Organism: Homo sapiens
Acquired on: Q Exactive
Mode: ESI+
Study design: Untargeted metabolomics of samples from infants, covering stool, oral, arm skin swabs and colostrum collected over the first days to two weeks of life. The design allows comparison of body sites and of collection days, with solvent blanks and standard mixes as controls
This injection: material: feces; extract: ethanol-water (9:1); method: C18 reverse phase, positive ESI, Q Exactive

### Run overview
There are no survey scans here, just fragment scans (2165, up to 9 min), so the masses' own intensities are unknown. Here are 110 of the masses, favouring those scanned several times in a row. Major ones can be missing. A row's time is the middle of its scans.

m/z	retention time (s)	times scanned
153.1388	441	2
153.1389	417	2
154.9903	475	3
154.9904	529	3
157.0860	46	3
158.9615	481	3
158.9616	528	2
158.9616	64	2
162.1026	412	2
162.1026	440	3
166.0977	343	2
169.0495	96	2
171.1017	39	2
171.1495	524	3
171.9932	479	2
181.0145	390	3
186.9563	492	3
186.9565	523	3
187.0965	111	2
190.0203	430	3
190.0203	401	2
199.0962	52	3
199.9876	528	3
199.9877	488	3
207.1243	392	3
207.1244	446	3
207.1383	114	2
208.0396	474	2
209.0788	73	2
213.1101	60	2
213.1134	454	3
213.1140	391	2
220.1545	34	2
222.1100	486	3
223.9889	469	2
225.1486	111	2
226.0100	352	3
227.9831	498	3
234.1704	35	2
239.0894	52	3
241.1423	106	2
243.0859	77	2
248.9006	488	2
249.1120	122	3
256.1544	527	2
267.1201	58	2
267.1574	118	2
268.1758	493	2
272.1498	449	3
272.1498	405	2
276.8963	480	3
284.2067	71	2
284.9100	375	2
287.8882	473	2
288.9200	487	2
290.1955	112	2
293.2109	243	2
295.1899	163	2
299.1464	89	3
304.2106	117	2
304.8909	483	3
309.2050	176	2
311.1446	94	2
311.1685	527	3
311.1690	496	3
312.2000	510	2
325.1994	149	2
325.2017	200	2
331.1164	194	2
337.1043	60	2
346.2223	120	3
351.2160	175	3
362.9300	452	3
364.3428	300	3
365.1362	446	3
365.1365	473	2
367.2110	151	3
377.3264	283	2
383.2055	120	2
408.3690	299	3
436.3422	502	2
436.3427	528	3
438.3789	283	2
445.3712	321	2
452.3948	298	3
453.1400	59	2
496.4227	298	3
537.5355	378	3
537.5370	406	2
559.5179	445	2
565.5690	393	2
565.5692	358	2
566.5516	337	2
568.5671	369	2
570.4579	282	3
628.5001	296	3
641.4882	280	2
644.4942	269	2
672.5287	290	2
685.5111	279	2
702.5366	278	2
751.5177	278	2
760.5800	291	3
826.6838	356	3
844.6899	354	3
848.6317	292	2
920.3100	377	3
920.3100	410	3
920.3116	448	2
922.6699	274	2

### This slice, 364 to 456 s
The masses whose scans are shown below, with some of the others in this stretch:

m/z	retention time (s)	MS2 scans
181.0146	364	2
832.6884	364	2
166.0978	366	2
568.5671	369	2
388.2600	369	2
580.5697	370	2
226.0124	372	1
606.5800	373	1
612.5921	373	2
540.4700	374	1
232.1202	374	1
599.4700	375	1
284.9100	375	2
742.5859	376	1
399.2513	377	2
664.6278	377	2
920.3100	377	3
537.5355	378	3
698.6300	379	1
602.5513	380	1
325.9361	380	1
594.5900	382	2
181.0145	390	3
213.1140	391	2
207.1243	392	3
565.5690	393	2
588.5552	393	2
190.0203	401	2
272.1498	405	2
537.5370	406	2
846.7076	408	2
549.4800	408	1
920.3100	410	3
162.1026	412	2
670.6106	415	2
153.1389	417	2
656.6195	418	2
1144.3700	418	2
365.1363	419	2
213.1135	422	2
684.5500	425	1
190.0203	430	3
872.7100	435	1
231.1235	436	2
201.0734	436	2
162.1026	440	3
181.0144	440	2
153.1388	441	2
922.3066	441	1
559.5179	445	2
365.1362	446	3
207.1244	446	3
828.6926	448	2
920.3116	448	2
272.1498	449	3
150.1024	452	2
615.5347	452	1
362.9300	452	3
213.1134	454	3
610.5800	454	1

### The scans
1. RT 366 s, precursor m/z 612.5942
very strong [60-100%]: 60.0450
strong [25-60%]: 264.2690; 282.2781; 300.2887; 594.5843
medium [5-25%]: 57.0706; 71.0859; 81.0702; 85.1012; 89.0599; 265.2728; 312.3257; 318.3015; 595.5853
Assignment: Tentatively the lipid Cer 38:0;O3 (C38H77NO4, [M+H]+). (p = 0.67).
Peak assignments: 594.5843 C38H76NO3+ (H2O lost); 318.3015 C18H40NO3+; 312.3257 C20H42NO+; 300.2887 C18H38NO2+; 282.2781 C18H36NO+; 264.2690 C18H34N+; 85.1012 C6H13+; 81.0702 C6H9+; 71.0859 C5H11+; 60.0450 C2H6NO+; 57.0706 C4H9+

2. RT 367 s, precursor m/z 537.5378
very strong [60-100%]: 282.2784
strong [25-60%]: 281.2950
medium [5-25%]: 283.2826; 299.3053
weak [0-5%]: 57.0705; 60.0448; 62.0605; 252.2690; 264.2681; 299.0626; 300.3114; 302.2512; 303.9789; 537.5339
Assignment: [M+H]+ of C34H68N2O2; a weak lead is N-[2-(hexadecanoylamino)ethyl]hexadecanamide, CCCCCCCCCCCCCCCC(=O)NCCNC(=O)CCCCCCCCCCCCCCC or something close to it. (p = 0.68). Class: Fatty Acyls.
Peak assignments: 537.5339 precursor; 299.3053 C18H39N2O+; 282.2784 C18H36NO+; 281.2950 C18H37N2+; 264.2681 C18H34N+

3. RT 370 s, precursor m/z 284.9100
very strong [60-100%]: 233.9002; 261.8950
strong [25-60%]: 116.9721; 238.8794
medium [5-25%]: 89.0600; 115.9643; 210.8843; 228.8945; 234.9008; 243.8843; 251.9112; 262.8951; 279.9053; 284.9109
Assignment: Reads as inorganic or metal-containing ion. (p = 0.80)

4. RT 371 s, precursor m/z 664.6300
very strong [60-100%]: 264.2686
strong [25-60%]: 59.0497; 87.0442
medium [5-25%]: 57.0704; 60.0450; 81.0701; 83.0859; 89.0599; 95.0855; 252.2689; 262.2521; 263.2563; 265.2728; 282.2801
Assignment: Ion C42H82NO4+, likely [M+H]+ of C42H81NO4; structure open. (p = 0.97).
Peak assignments: 282.2801 C18H36NO+; 264.2686 C18H34N+; 262.2521 C18H32N+; 252.2689 C17H34N+; 95.0855 C7H11+; 87.0442 C4H7O2+; 83.0859 C6H11+; 81.0701 C6H9+; 60.0450 C2H6NO+; 59.0497 C3H7O+; 57.0704 C4H9+

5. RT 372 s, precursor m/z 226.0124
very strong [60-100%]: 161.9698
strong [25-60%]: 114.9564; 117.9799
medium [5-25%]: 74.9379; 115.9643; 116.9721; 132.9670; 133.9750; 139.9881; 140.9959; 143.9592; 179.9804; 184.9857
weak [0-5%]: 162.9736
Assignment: Reads as inorganic or metal-containing ion. (p = 0.80)

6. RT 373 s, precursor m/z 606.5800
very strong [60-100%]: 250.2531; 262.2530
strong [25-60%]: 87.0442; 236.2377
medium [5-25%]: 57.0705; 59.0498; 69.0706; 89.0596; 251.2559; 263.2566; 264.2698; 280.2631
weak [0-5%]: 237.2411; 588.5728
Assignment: Ion C39H76NO3+, likely [M+H]+ of C39H75NO3; structure open. This scan alone may not settle the call. (p = 0.80).
Peak assignments: 588.5728 C39H74NO2+ (H2O lost); 280.2631 C18H34NO+; 264.2698 C18H34N+; 262.2530 C18H32N+; 250.2531 C17H32N+; 236.2377 C16H30N+; 87.0442 C4H7O2+; 69.0706 C5H9+; 59.0498 C3H7O+; 57.0705 C4H9+

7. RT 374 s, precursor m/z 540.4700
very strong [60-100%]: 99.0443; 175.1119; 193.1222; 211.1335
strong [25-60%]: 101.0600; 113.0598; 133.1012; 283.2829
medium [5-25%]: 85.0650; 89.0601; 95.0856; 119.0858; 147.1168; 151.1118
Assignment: By mass alone: 147.1168 C11H15+, 133.1012 C10H13+, 119.0858 C9H11+, 95.0856 C7H11+, 89.0601 C4H9O2+. Possible markers: 89.0601 (polyethylene glycol unit).

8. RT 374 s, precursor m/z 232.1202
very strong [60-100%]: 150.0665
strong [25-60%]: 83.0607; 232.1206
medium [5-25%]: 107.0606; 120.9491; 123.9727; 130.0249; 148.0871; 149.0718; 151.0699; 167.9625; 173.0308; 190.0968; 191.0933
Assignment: Ion C11H14N5O+, likely [M+H]+ of C11H13N5O; structure open. (p = 0.84).
Peak assignments: 232.1206 precursor; 191.0933 C9H11N4O+ (C2H3N lost); 190.0968 C10H12N3O+ (CH2N2 lost); 150.0665 C7H8N3O+ (C4H6N2 lost); 149.0718 C8H9N2O+ (C3H5N3 lost); 148.0871 C8H10N3+ (C3H4N2O lost); 107.0606 C6H7N2+; 83.0607 C4H7N2+

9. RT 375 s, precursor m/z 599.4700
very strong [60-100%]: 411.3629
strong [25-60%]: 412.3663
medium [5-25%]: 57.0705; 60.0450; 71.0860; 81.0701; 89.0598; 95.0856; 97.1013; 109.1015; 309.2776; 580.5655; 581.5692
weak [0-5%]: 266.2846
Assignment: Ion C38H63O5+, likely [M+H]+ of C38H62O5; structure open. (p = 0.77). Class: Steroids and steroid derivatives.
Peak assignments: 411.3629 C29H47O+; 309.2776 C20H37O2+; 109.1015 C8H13+; 97.1013 C7H13+; 95.0856 C7H11+; 81.0701 C6H9+; 71.0860 C5H11+; 57.0705 C4H9+
Ranked candidates for C38H62O5 [M+H]+: CCC(CCC(C)C1CCC2C3C(=O)C=C4CC(OC(=O)CCCCCCCC(=O)O)CCC4(C)C3CCC12C)C(C)C (in silico), p=0.13; CCCCCCCCCCCCC=CC12C(=O)OC3(C)OC4(C)OC(=O)C(=CC1CCCCCCCCCCCC)C4C32, p=0.06; other, p=0.81

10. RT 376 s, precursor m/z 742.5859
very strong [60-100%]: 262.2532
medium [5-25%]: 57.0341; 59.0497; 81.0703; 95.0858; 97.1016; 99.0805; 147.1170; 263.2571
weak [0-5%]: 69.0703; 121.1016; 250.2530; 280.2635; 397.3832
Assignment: Tentative composition C42H80NO9+. This scan alone may not settle the call. (p = 0.73).
Peak assignments: 397.3832 C29H49+; 280.2635 C18H34NO+; 262.2532 C18H32N+; 250.2530 C17H32N+; 147.1170 C11H15+; 121.1016 C9H13+; 99.0805 C6H11O+; 97.1016 C7H13+; 95.0858 C7H11+; 81.0703 C6H9+; 69.0703 C5H9+; 59.0497 C3H7O+; 57.0341 C3H5O+

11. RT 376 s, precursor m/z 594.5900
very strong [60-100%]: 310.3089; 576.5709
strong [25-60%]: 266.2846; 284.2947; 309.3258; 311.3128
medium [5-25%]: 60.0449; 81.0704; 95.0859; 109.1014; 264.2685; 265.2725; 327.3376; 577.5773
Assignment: By mass alone: 109.1014 C8H13+, 95.0859 C7H11+, 81.0704 C6H9+, 60.0449 C2H6NO+.

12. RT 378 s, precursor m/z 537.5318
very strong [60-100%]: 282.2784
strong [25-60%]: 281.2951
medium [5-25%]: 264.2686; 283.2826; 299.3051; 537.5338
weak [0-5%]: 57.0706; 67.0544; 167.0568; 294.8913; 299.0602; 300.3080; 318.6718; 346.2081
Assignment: [M+H]+ of C34H68N2O2; a weak lead is N-[2-(hexadecanoylamino)ethyl]hexadecanamide, CCCCCCCCCCCCCCCC(=O)NCCNC(=O)CCCCCCCCCCCCCCC or something close to it. (p = 0.68).
Peak assignments: 537.5338 precursor; 299.3051 C18H39N2O+; 282.2784 C18H36NO+; 281.2951 C18H37N2+; 264.2686 C18H34N+

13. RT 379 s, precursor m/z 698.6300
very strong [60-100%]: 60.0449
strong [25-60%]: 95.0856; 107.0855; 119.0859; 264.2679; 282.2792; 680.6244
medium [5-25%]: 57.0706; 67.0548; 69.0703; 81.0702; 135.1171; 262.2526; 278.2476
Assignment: Tentatively the lipid Cer 42:1;O5 (C42H83NO6, [M+H]+). (p = 0.67).
Peak assignments: 680.6244 C42H82NO5+ (H2O lost); 282.2792 C18H36NO+; 278.2476 C18H32NO+; 264.2679 C18H34N+; 262.2526 C18H32N+; 135.1171 C10H15+; 119.0859 C9H11+; 107.0855 C8H11+; 95.0856 C7H11+; 81.0702 C6H9+; 69.0703 C5H9+; 67.0548 C5H7+; 60.0449 C2H6NO+; 57.0706 C4H9+

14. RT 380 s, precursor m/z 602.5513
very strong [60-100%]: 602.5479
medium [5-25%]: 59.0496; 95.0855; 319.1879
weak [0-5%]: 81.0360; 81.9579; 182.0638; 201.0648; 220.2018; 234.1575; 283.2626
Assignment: The ion is C37H73NNaO3+. Another ion of the same compound would help confirm this.

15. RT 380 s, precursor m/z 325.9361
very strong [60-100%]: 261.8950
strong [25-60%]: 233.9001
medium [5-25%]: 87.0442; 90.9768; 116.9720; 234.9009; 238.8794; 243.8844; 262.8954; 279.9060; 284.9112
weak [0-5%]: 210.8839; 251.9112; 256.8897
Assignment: Reads as inorganic or metal-containing ion. (p = 0.80)

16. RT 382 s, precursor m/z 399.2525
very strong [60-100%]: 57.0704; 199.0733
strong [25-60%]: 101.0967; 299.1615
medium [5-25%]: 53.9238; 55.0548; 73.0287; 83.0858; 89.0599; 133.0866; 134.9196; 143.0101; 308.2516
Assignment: [M+H]+ of C18H39O7P, probably Tri(butoxyethyl)phosphate, CCCCOCCOP(=O)(OCCOCCCC)OCCOCCCC. (p = 0.88). Class: Organic phosphoric acids and derivatives.
Peak assignments: 299.1615 C12H28O6P+ (piece *OP(=O)(OCCOCCCC)OCCOCCCC); 199.0733 C6H16O5P+; 143.0101 C2H8O5P+; 133.0866 C6H13O3+; 101.0967 C6H13O+ (piece *CCOCCCC); 89.0599 C4H9O2+; 83.0858 C6H11+; 73.0287 C3H5O2+; 57.0704 C4H9+ (piece *CCCC); 55.0548 C4H7+
Ranked candidates for C18H39O7P [M+H]+: Tri(butoxyethyl)phosphate, CCCCOCCOP(=O)(OCCOCCCC)OCCOCCCC, p=0.88; other, p=0.12

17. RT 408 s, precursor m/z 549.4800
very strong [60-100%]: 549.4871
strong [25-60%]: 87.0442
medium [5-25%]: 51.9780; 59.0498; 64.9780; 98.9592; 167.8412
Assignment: By mass alone: 87.0442 C4H7O2+, 59.0498 C3H7O+.

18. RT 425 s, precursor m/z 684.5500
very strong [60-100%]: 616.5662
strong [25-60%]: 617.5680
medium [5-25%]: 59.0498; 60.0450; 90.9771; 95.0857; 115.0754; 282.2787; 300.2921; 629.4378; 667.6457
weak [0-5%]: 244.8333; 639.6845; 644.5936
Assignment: By mass alone: 95.0857 C7H11+, 60.0450 C2H6NO+, 59.0498 C3H7O+.

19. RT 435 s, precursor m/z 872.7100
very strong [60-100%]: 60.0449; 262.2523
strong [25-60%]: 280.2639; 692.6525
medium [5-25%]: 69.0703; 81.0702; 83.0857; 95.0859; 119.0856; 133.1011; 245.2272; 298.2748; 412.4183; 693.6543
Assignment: By mass alone: 133.1011 C10H13+, 119.0856 C9H11+, 95.0859 C7H11+, 83.0857 C6H11+, 81.0702 C6H9+, 69.0703 C5H9+, 60.0449 C2H6NO+.

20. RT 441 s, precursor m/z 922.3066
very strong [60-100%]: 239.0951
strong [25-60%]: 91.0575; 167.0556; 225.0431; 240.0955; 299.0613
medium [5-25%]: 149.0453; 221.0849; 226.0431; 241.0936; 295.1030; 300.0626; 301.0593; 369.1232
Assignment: Reads as siloxane background ion. (p = 0.95)

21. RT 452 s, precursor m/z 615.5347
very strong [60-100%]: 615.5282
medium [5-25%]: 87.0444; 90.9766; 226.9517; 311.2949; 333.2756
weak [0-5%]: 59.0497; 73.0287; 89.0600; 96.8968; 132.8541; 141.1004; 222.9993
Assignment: Ion C38H72NaO4+, likely [M+Na]+ of C38H72O4; structure open. This scan alone may not settle the call. (p = 0.81).
Peak assignments: 615.5282 precursor; 333.2756 C20H38NaO2+; 311.2949 C20H39O2+; 87.0444 C4H7O2+; 73.0287 C3H5O2+; 59.0497 C3H7O+
Ranked candidates for C38H72O4 [M+Na]+: 14-[(Z)-octadec-9-enoyl]oxyicosanoic acid, CCCCCCCCC=CCCCCCCCC(=O)OC(CCCCCC)CCCCCCCCCCCCC(=O)O, p=0.06; 9-[(Z)-octadec-9-enoyl]oxyicosanoic acid, CCCCCCCCC=CCCCCCCCC(=O)OC(CCCCCCCCCCC)CCCCCCCC(=O)O, p=0.05; 12-[(Z)-octadec-9-enoyl]oxyicosanoic acid, CCCCCCCCC=CCCCCCCCC(=O)OC(CCCCCCCC)CCCCCCCCCCC(=O)O, p=0.04; 7-[(Z)-octadec-9-enoyl]oxyicosanoic acid, CCCCCCCCC=CCCCCCCCC(=O)OC(CCCCCCCCCCCCC)CCCCCC(=O)O, p=0.04; 5-[(Z)-octadec-9-enoyl]oxyicosanoic acid, CCCCCCCCC=CCCCCCCCC(=O)OC(CCCCCCCCCCCCCCC)CCCC(=O)O, p=0.04; other, p=0.77

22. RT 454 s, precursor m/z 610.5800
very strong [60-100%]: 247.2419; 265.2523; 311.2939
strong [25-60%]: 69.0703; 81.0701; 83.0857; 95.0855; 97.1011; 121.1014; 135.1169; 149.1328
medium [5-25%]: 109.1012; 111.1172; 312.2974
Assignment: Comes out with scan 21, and the two masses fit one molecule, C38H72O4, as [M+Na]+ there and [M+NH4]+ here. [M+NH4]+ of C38H72O4; a weak lead is 2-[(Z)-octadec-9-enoyl]oxyethyl octadecanoate, CCCCCCCCC=CCCCCCCCC(=O)OCCOC(=O)CCCCCCCCCCCCCCCCC or something close to it. (p = 0.52).
Peak assignments: 311.2939 C20H39O2+; 265.2523 C18H33O+; 247.2419 C18H31+; 149.1328 C11H17+; 135.1169 C10H15+; 121.1014 C9H13+; 111.1172 C8H15+; 109.1012 C8H13+; 97.1011 C7H13+; 95.0855 C7H11+; 83.0857 C6H11+; 81.0701 C6H9+; 69.0703 C5H9+

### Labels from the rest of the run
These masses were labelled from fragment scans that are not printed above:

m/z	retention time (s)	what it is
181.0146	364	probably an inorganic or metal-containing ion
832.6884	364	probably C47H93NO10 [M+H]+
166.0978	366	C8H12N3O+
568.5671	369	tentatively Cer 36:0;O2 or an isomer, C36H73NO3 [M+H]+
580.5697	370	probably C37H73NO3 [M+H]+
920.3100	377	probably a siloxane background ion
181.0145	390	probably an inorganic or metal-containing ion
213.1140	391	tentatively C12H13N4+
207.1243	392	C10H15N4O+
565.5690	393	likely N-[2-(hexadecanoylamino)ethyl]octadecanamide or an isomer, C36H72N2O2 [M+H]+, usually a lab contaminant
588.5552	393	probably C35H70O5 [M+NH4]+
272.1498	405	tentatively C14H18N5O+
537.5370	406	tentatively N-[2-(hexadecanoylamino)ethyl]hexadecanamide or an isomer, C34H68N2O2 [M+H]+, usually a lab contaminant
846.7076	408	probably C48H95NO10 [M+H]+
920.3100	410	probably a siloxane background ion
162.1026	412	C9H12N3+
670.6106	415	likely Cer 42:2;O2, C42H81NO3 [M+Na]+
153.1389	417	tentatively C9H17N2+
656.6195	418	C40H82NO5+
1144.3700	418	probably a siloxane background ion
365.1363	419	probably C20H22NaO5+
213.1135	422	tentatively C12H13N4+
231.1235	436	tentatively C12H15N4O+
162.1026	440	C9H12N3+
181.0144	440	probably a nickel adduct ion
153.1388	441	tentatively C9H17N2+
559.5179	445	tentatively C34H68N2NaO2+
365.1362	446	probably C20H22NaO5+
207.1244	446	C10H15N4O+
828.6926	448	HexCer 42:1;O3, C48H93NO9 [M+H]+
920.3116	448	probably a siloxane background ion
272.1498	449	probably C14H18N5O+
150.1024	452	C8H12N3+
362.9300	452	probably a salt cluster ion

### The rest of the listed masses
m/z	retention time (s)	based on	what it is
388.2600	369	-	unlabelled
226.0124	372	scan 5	probably an inorganic or metal-containing ion
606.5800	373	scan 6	probably C39H75NO3 [M+H]+
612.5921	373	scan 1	tentatively Cer 38:0;O3, C38H77NO4 [M+H]+
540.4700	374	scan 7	unlabelled
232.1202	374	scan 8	probably C11H13N5O [M+H]+
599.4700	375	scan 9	probably C38H62O5 [M+H]+
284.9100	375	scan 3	probably an inorganic or metal-containing ion
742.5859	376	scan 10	tentatively C42H80NO9+
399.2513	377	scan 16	likely Tri(butoxyethyl)phosphate, C18H39O7P [M+H]+, usually a lab contaminant
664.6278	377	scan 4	probably C42H81NO4 [M+H]+
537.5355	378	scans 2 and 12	tentatively N-[2-(hexadecanoylamino)ethyl]hexadecanamide or an isomer, C34H68N2O2 [M+H]+, usually a lab contaminant
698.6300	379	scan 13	tentatively Cer 42:1;O5, C42H83NO6 [M+H]+
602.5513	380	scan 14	probably C37H73NNaO3+
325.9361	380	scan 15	probably an inorganic or metal-containing ion
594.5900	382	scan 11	unlabelled
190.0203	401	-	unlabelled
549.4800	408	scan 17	unlabelled
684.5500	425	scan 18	unlabelled
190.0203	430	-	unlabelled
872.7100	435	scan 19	unlabelled
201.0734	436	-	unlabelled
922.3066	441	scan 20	probably a siloxane background ion
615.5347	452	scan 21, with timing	probably [M+Na]+ of the molecule that gives 610.5800 (C38H72O4), usually a lab contaminant
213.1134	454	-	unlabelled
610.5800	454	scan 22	tentatively 2-[(Z)-octadec-9-enoyl]oxyethyl octadecanoate or an isomer, C38H72O4 [M+NH4]+, usually a lab contaminant

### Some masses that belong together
- At 454 s, 2 masses probably come from one molecule, tentatively 2-[(Z)-octadec-9-enoyl]oxyethyl octadecanoate or an isomer (C38H72O4), usually a lab contaminant: 610.5800 [M+NH4]+ and 615.5347 [M+Na]+.